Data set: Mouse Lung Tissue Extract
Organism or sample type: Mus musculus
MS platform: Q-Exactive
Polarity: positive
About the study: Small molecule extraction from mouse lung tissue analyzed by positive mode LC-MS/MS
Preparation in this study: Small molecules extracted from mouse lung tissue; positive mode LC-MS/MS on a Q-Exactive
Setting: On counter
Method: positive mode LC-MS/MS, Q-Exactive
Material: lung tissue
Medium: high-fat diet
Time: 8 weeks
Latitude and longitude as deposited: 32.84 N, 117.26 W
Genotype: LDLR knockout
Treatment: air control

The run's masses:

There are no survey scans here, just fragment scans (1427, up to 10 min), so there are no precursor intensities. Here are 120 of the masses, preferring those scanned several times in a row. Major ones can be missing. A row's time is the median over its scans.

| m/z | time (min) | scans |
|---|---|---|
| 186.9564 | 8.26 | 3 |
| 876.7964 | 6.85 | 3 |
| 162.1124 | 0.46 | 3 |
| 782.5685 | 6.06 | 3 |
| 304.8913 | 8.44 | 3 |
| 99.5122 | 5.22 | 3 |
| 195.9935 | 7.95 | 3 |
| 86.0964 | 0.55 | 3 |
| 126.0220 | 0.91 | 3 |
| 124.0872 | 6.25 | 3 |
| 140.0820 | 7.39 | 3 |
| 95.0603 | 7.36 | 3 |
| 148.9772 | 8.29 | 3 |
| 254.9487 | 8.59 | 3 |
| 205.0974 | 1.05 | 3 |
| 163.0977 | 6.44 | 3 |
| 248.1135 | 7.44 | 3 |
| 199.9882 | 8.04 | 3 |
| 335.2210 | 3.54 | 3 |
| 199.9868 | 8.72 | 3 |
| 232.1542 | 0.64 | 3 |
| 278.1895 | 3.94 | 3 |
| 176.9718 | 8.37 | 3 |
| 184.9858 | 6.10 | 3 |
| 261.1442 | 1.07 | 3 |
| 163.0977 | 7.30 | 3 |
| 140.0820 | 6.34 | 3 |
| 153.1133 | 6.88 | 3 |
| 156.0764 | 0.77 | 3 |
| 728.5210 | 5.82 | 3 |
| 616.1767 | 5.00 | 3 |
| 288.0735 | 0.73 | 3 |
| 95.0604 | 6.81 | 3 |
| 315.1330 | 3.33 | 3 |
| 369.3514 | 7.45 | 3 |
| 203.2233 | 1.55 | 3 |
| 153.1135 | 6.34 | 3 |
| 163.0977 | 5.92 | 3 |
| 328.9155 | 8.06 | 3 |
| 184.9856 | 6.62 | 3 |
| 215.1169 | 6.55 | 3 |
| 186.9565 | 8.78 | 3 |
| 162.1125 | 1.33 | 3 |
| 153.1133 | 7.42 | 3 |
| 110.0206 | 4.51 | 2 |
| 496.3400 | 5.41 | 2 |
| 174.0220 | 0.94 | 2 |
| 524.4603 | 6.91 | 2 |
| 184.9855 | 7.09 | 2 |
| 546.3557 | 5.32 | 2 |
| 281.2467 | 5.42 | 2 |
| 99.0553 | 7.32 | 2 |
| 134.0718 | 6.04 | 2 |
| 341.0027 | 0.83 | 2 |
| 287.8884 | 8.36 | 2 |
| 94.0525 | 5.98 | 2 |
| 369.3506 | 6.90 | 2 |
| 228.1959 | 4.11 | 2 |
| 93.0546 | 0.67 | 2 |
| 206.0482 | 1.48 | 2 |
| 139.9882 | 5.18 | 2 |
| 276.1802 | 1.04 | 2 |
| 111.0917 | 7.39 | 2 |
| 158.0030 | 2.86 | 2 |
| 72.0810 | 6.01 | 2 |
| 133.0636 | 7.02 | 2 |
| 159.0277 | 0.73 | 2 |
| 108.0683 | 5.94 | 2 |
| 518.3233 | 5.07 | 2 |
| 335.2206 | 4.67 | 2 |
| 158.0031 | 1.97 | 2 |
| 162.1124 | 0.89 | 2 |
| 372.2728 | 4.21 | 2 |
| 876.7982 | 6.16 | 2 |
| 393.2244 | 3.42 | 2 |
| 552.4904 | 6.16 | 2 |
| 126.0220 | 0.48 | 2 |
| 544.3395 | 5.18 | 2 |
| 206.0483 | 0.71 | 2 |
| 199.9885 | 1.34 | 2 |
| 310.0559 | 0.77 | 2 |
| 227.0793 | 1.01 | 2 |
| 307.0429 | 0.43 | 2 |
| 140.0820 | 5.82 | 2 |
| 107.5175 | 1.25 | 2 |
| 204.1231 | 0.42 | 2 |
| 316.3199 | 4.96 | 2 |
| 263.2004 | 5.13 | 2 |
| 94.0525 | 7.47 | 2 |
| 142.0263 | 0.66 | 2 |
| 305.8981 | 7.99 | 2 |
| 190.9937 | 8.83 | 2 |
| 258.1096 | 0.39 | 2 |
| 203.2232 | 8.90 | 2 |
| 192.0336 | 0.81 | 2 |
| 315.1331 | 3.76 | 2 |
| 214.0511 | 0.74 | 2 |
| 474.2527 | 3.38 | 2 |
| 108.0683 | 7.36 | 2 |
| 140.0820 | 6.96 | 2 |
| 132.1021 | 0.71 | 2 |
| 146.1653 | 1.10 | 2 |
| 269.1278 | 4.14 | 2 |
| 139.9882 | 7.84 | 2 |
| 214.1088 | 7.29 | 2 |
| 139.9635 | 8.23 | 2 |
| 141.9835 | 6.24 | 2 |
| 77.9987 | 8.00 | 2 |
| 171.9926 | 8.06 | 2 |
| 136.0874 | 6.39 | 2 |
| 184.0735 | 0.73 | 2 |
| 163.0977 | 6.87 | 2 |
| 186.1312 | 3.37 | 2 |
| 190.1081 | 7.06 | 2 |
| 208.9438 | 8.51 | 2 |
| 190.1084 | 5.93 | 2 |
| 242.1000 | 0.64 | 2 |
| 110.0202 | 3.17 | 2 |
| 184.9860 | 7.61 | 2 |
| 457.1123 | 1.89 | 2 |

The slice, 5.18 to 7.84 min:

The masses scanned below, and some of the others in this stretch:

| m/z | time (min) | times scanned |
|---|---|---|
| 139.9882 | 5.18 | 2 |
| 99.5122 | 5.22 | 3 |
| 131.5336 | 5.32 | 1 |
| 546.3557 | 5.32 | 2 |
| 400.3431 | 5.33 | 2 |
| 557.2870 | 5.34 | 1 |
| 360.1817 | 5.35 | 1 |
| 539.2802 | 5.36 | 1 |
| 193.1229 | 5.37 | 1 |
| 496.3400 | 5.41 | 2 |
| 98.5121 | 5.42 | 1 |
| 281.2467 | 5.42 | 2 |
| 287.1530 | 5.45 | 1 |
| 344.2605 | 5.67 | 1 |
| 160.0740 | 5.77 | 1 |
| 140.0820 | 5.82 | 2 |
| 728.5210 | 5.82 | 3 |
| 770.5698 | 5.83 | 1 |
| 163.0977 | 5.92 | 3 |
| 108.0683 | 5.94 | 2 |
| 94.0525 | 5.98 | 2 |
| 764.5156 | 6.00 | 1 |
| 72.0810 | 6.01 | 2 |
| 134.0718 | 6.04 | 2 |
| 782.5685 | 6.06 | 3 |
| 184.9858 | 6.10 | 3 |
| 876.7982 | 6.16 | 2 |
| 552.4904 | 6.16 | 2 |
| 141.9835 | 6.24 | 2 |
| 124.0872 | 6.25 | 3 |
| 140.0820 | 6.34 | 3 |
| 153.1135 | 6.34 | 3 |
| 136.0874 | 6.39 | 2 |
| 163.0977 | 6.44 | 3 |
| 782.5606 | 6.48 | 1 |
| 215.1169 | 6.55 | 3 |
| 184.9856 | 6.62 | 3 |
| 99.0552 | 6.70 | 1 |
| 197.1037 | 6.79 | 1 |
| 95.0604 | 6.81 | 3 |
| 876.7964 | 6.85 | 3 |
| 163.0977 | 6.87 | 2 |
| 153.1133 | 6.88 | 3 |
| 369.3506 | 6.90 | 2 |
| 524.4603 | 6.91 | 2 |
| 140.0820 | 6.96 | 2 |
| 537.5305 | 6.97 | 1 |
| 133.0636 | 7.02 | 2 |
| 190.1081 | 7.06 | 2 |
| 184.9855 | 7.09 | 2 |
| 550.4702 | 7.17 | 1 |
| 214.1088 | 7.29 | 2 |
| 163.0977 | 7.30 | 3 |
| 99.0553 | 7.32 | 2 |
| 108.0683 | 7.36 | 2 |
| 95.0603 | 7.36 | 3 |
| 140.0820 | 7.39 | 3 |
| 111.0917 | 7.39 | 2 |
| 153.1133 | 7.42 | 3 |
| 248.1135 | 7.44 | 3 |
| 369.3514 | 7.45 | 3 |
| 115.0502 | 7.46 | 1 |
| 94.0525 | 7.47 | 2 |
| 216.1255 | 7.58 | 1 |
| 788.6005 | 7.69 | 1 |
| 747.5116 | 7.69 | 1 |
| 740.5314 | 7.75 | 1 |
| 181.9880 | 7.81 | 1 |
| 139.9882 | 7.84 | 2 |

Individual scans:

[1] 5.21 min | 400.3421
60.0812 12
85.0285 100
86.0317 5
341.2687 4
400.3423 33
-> Composition C23H46NO4+; not identified further.
Fragment ions:
- 60.0812 C3H10N+
- 85.0285 C4H5O2+
- 341.2687 C20H37O4+ (loss of C3H9N)
- 400.3423 precursor

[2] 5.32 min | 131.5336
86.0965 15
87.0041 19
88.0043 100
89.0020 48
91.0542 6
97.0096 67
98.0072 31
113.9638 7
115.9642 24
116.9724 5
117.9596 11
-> No confident formula. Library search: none.

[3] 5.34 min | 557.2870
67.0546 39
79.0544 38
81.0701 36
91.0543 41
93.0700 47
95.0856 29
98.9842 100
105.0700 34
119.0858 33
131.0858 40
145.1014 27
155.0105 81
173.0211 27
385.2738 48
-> A weak lead: LPG 22:6, C28H45O9P, [M+H]+.
Fragment ions:
- 67.0546 C5H7+
- 79.0544 C6H7+
- 81.0701 C6H9+
- 91.0543 C7H7+
- 93.0700 C7H9+
- 95.0856 C7H11+
- 98.9842 H4O4P+
- 105.0700 C8H9+
- 119.0858 C9H11+
- 131.0858 C10H11+
- 145.1014 C11H13+
- 155.0105 C3H8O5P+
- 173.0211 C3H10O6P+

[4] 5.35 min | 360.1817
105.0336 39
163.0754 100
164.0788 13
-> [M+NH4]+ of C20H22O5; best candidate, uncertain: Di(propylene glycol) dibenzoate, CC(COCC(C)OC(=O)c1ccccc1)OC(=O)c1ccccc1.
Chance of each structure for C20H22O5 [M+NH4]+:
- Di(propylene glycol) dibenzoate, CC(COCC(C)OC(=O)c1ccccc1)OC(=O)c1ccccc1, p=0.63
- 2-(2-benzoyloxypropoxy)propyl benzoate, CC(COC(=O)c1ccccc1)OCC(C)OC(=O)c1ccccc1, p=0.14
- 2-(1-benzoyloxypropan-2-yloxy)propyl benzoate, CC(COC(=O)c1ccccc1)OC(C)COC(=O)c1ccccc1, p=0.06
- 3-(3-benzoyloxypropoxy)propyl benzoate, O=C(OCCCOCCCOC(=O)c1ccccc1)c1ccccc1, p=0.04
- none of these, p=0.13
Fragment ions:
- 105.0336 C7H5O+
- 163.0754 C10H11O2+

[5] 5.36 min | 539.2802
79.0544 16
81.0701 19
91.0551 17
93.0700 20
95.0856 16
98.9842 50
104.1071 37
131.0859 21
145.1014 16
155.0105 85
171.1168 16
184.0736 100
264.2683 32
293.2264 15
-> Elutes with scan 3, and together they fit one molecule, C28H45O9P, as [M+H]+ there and [M+H-H2O]+ here. From this scan alone: Small ions: 171.1168 C13H15+, 145.1014 C11H13+, 131.0859 C10H11+, 104.1071 C5H14NO+, 95.0856 C7H11+, 93.0700 C7H9+, 91.0551 C7H7+, 81.0701 C6H9+, 79.0544 C6H7+. Possible markers: 104.1071 (choline), 91.0551 (benzyl or tropylium). No confident formula. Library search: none.

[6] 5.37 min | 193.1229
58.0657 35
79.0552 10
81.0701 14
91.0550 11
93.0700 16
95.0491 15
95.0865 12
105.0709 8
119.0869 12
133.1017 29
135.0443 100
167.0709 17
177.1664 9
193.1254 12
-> C12H17O2+; most likely C12H16O2 as [M+H]+. No structure assigned.
Fragment ions:
- 79.0552 C6H7+
- 81.0701 C6H9+
- 91.0550 C7H7+
- 93.0700 C7H9+
- 95.0491 C6H7O+ (loss of C6H10O)
- 95.0865 C7H11+ (loss of C5H6O2)
- 105.0709 C8H9+ (loss of C4H8O2)
- 133.1017 C10H13+ (loss of C2H4O2)
- 135.0443 C8H7O2+ (loss of C4H10)

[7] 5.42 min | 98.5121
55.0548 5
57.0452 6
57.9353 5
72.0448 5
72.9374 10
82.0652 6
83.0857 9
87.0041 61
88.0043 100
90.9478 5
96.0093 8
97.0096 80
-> No confident formula. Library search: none.

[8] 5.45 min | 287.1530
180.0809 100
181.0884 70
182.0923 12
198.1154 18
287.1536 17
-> C20H19N2+; most likely C20H18N2 as [M+H]+. No structure assigned.
Fragment ions:
- 180.0809 C13H10N+
- 181.0884 C13H11N+•
- 198.1154 C13H14N2+•
- 287.1536 precursor

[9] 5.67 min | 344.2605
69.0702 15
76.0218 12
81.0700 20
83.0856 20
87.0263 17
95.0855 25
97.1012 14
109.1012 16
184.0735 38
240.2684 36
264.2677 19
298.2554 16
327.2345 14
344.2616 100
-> Losses from the precursor: NH3 to 327.2345, CH2O2 to 298.2554. Small ions: 109.1012 C8H13+, 97.1012 C7H13+, 95.0855 C7H11+, 83.0856 C6H11+, 81.0700 C6H9+, 69.0702 C5H9+. No confident formula. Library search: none.

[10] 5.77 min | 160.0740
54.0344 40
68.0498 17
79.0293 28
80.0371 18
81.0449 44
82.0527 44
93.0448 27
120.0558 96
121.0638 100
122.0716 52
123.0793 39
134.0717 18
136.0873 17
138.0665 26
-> Small ions: 93.0448 C5H5N2+, 81.0449 C4H5N2+, 68.0498 C4H6N+, 54.0344 C3H4N+. No confident formula. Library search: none.

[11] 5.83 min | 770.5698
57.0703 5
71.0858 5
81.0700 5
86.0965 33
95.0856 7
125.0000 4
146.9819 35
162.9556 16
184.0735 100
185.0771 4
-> Best ion formula, uncertain: C43H81NO8P+.
Fragment ions:
- 57.0703 C4H9+
- 71.0858 C5H11+
- 81.0700 C6H9+
- 86.0965 C5H12N+
- 95.0856 C7H11+
- 125.0000 C2H6O4P+
- 184.0735 C5H15NO4P+

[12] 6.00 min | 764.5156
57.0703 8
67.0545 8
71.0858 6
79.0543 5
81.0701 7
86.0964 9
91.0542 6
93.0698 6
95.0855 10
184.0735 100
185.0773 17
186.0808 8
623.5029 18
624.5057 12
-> Small ions: 95.0855 C7H11+, 93.0698 C7H9+, 91.0542 C7H7+, 86.0964 C5H12N+, 81.0701 C6H9+, 79.0543 C6H7+, 71.0858 C5H11+, 67.0545 C5H7+, 57.0703 C4H9+. No confident formula. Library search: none.

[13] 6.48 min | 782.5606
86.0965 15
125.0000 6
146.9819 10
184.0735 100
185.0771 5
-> Best ion formula, uncertain: C42H82NNaO8P+. A better scan would help confirm this.
Fragment ions:
- 86.0965 C5H12N+
- 146.9819 C2H5NaO4P+

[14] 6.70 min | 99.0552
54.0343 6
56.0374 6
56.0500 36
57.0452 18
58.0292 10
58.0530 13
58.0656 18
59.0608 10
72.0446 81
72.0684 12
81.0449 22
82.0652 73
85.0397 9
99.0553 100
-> C4H7N2O+; most likely C4H6N2O as [M+H]+. No structure assigned.
Fragment ions:
- 54.0343 C3H4N+ (loss of CH3NO)
- 56.0500 C3H6N+ (loss of HNCO)
- 57.0452 C2H5N2+ (loss of C2H2O)
- 58.0292 C2H4NO+ (loss of C2H3N)
- 72.0446 C3H6NO+ (loss of HCN)
- 81.0449 C4H5N2+ (loss of H2O)
- 85.0397 C3H5N2O+ (loss of CH2)
- 99.0553 precursor

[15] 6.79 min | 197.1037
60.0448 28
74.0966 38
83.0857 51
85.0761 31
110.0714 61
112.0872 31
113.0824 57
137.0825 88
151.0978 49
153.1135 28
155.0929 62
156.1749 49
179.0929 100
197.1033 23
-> Best ion formula, uncertain: C8H13N4O2+.
Fragment ions:
- 60.0448 C2H6NO+
- 83.0857 C6H11+
- 85.0761 C4H9N2+
- 110.0714 C5H8N3+ (loss of C3H5NO2)
- 112.0872 C5H10N3+ (loss of C3H3NO2)
- 113.0824 C4H9N4+ (loss of C4H4O2)
- 137.0825 C6H9N4+ (loss of C2H4O2)
- 151.0978 C7H11N4+ (loss of CH2O2)
- 153.1135 C7H13N4+ (loss of CO2)
- 155.0929 C6H11N4O+ (loss of C2H2O)
- 179.0929 C8H11N4O+ (loss of H2O)
- 197.1033 precursor

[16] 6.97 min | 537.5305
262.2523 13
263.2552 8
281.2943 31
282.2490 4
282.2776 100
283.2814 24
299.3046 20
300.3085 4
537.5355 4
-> Tentatively N-[2-(hexadecanoylamino)ethyl]hexadecanamide, CCCCCCCCCCCCCCCC(=O)NCCNC(=O)CCCCCCCCCCCCCCC or a related isomer (C34H68N2O2, [M+H]+).
Fragment ions:
- 262.2523 C18H32N+
- 281.2943 C18H37N2+
- 282.2776 C18H36NO+
- 299.3046 C18H39N2O+
- 537.5355 precursor

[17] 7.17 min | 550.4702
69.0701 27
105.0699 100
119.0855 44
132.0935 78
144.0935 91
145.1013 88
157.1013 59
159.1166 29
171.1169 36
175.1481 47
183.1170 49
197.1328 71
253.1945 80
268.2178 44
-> Small ions: 171.1169 C13H15+, 159.1166 C12H15+, 157.1013 C12H13+, 145.1013 C11H13+, 119.0855 C9H11+, 105.0699 C8H9+, 69.0701 C5H9+. Formula candidates: C30H64NO7+, score 0.33. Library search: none.

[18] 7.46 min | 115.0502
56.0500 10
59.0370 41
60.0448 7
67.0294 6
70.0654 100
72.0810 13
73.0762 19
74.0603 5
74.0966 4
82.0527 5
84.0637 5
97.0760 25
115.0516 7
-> Best ion formula, uncertain: C4H7N2O2+. The call may need more than this one scan. Some main peaks are unassigned, so the spectrum may be mixed.

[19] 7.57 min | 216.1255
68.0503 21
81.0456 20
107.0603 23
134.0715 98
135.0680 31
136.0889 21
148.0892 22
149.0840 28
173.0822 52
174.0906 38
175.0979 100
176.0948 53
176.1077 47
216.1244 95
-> Best ion formula, uncertain: C11H14N5+. The call may need more than this one scan.
Fragment ions:
- 68.0503 C4H6N+
- 81.0456 C4H5N2+
- 107.0603 C6H7N2+
- 134.0715 C7H8N3+ (loss of C4H6N2)
- 173.0822 C9H9N4+ (loss of C2H5N)
- 174.0906 C9H10N4+•
- 175.0979 C9H11N4+ (loss of C2H3N)
- 216.1244 precursor

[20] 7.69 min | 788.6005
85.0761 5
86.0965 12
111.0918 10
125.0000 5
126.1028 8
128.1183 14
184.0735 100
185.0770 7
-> Small ions: 111.0918 C6H11N2+, 86.0965 C5H12N+, 85.0761 C4H9N2+. No confident formula. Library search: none.

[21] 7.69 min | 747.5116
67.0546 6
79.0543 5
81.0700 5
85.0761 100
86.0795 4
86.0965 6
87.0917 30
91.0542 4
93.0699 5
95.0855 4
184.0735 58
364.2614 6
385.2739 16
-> Small ions: 87.0917 C4H11N2+, 86.0965 C5H12N+, 85.0761 C4H9N2+, 79.0543 C6H7+, 67.0546 C5H7+. No confident formula. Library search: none.

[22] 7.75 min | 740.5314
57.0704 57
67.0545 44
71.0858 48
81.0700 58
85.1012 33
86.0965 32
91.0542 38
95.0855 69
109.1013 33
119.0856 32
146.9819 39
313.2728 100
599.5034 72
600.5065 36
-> Small ions: 119.0856 C9H11+, 109.1013 C8H13+, 95.0855 C7H11+, 91.0542 C7H7+, 86.0965 C5H12N+, 85.1012 C6H13+, 81.0700 C6H9+, 71.0858 C5H11+, 67.0545 C5H7+, 57.0704 C4H9+. Possible markers: 91.0542 (benzyl or tropylium). Formula candidates: C41H74NO10+, score 0.47. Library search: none.

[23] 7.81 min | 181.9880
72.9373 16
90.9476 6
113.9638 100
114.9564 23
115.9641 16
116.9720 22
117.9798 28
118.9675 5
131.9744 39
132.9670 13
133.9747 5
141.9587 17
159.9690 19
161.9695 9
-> Likely inorganic or metal-containing ion.

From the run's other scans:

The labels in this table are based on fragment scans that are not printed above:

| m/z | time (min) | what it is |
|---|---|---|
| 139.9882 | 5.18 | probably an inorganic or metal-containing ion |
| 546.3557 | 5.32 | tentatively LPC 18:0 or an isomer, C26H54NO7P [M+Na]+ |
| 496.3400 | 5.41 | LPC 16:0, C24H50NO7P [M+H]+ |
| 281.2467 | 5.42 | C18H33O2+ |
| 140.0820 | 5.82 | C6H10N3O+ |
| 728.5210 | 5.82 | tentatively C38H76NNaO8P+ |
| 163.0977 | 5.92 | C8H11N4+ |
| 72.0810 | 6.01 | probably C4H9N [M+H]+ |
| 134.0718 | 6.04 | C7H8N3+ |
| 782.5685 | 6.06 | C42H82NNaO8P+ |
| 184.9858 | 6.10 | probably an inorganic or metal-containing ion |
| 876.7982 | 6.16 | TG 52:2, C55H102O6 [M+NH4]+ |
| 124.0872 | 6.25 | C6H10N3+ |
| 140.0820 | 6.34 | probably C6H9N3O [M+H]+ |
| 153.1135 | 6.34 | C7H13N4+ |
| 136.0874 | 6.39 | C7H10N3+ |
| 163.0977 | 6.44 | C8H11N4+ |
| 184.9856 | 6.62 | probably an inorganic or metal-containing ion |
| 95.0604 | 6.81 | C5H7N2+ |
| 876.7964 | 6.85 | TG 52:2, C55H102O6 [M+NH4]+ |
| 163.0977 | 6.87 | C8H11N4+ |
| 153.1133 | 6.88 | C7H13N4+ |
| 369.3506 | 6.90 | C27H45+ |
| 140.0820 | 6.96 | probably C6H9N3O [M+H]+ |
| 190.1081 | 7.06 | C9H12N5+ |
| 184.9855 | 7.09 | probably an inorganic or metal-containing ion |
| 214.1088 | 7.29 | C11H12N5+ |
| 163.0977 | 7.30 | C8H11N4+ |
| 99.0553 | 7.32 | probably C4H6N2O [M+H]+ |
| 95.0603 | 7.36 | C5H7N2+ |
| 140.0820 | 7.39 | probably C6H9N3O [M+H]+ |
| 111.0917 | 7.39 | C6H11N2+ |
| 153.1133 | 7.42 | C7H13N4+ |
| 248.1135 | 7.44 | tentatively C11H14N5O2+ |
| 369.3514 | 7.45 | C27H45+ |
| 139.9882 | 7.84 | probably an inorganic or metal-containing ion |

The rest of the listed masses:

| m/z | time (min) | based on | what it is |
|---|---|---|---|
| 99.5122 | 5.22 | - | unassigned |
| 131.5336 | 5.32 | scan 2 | unassigned |
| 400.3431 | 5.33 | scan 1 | C23H46NO4+ |
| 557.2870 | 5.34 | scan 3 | tentatively LPG 22:6, C28H45O9P [M+H]+ |
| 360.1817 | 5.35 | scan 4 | tentatively Di(propylene glycol) dibenzoate, C20H22O5 [M+NH4]+, usually a lab contaminant |
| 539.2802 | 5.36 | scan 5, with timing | probably [M+H-H2O]+ of the molecule that gives 557.2870 (tentatively LPG 22:6) |
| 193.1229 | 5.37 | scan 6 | probably C12H16O2 [M+H]+ |
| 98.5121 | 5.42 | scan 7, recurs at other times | unassigned (perhaps background, or a peak's tail) |
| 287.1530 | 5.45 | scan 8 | probably C20H18N2 [M+H]+ |
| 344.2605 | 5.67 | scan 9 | unassigned |
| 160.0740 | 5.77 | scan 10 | unassigned |
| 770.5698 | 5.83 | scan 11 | tentatively C43H81NO8P+ |
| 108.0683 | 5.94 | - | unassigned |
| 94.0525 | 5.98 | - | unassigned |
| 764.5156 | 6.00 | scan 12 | unassigned |
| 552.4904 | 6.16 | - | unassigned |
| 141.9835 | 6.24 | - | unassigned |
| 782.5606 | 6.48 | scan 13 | tentatively C42H82NNaO8P+ |
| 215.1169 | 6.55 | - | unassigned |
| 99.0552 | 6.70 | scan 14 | probably C4H6N2O [M+H]+ |
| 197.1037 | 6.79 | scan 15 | tentatively C8H13N4O2+ |
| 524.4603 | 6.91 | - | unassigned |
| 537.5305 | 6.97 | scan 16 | tentatively N-[2-(hexadecanoylamino)ethyl]hexadecanamide or an isomer, C34H68N2O2 [M+H]+, usually a lab contaminant |
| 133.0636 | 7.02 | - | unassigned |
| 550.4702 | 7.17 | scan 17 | unassigned |
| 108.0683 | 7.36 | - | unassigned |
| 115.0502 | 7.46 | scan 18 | tentatively C4H7N2O2+ (the spectrum may be mixed) |
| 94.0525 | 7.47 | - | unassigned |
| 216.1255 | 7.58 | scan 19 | tentatively C11H14N5+ |
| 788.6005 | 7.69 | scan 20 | unassigned |
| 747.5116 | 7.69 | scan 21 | unassigned |
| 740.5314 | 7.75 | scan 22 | unassigned |
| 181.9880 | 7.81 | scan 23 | probably an inorganic or metal-containing ion |

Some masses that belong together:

- At 5.34 min, 2 masses probably come from one molecule, tentatively LPG 22:6 (C28H45O9P): 557.2870 [M+H]+ and 539.2802 [M+H-H2O]+.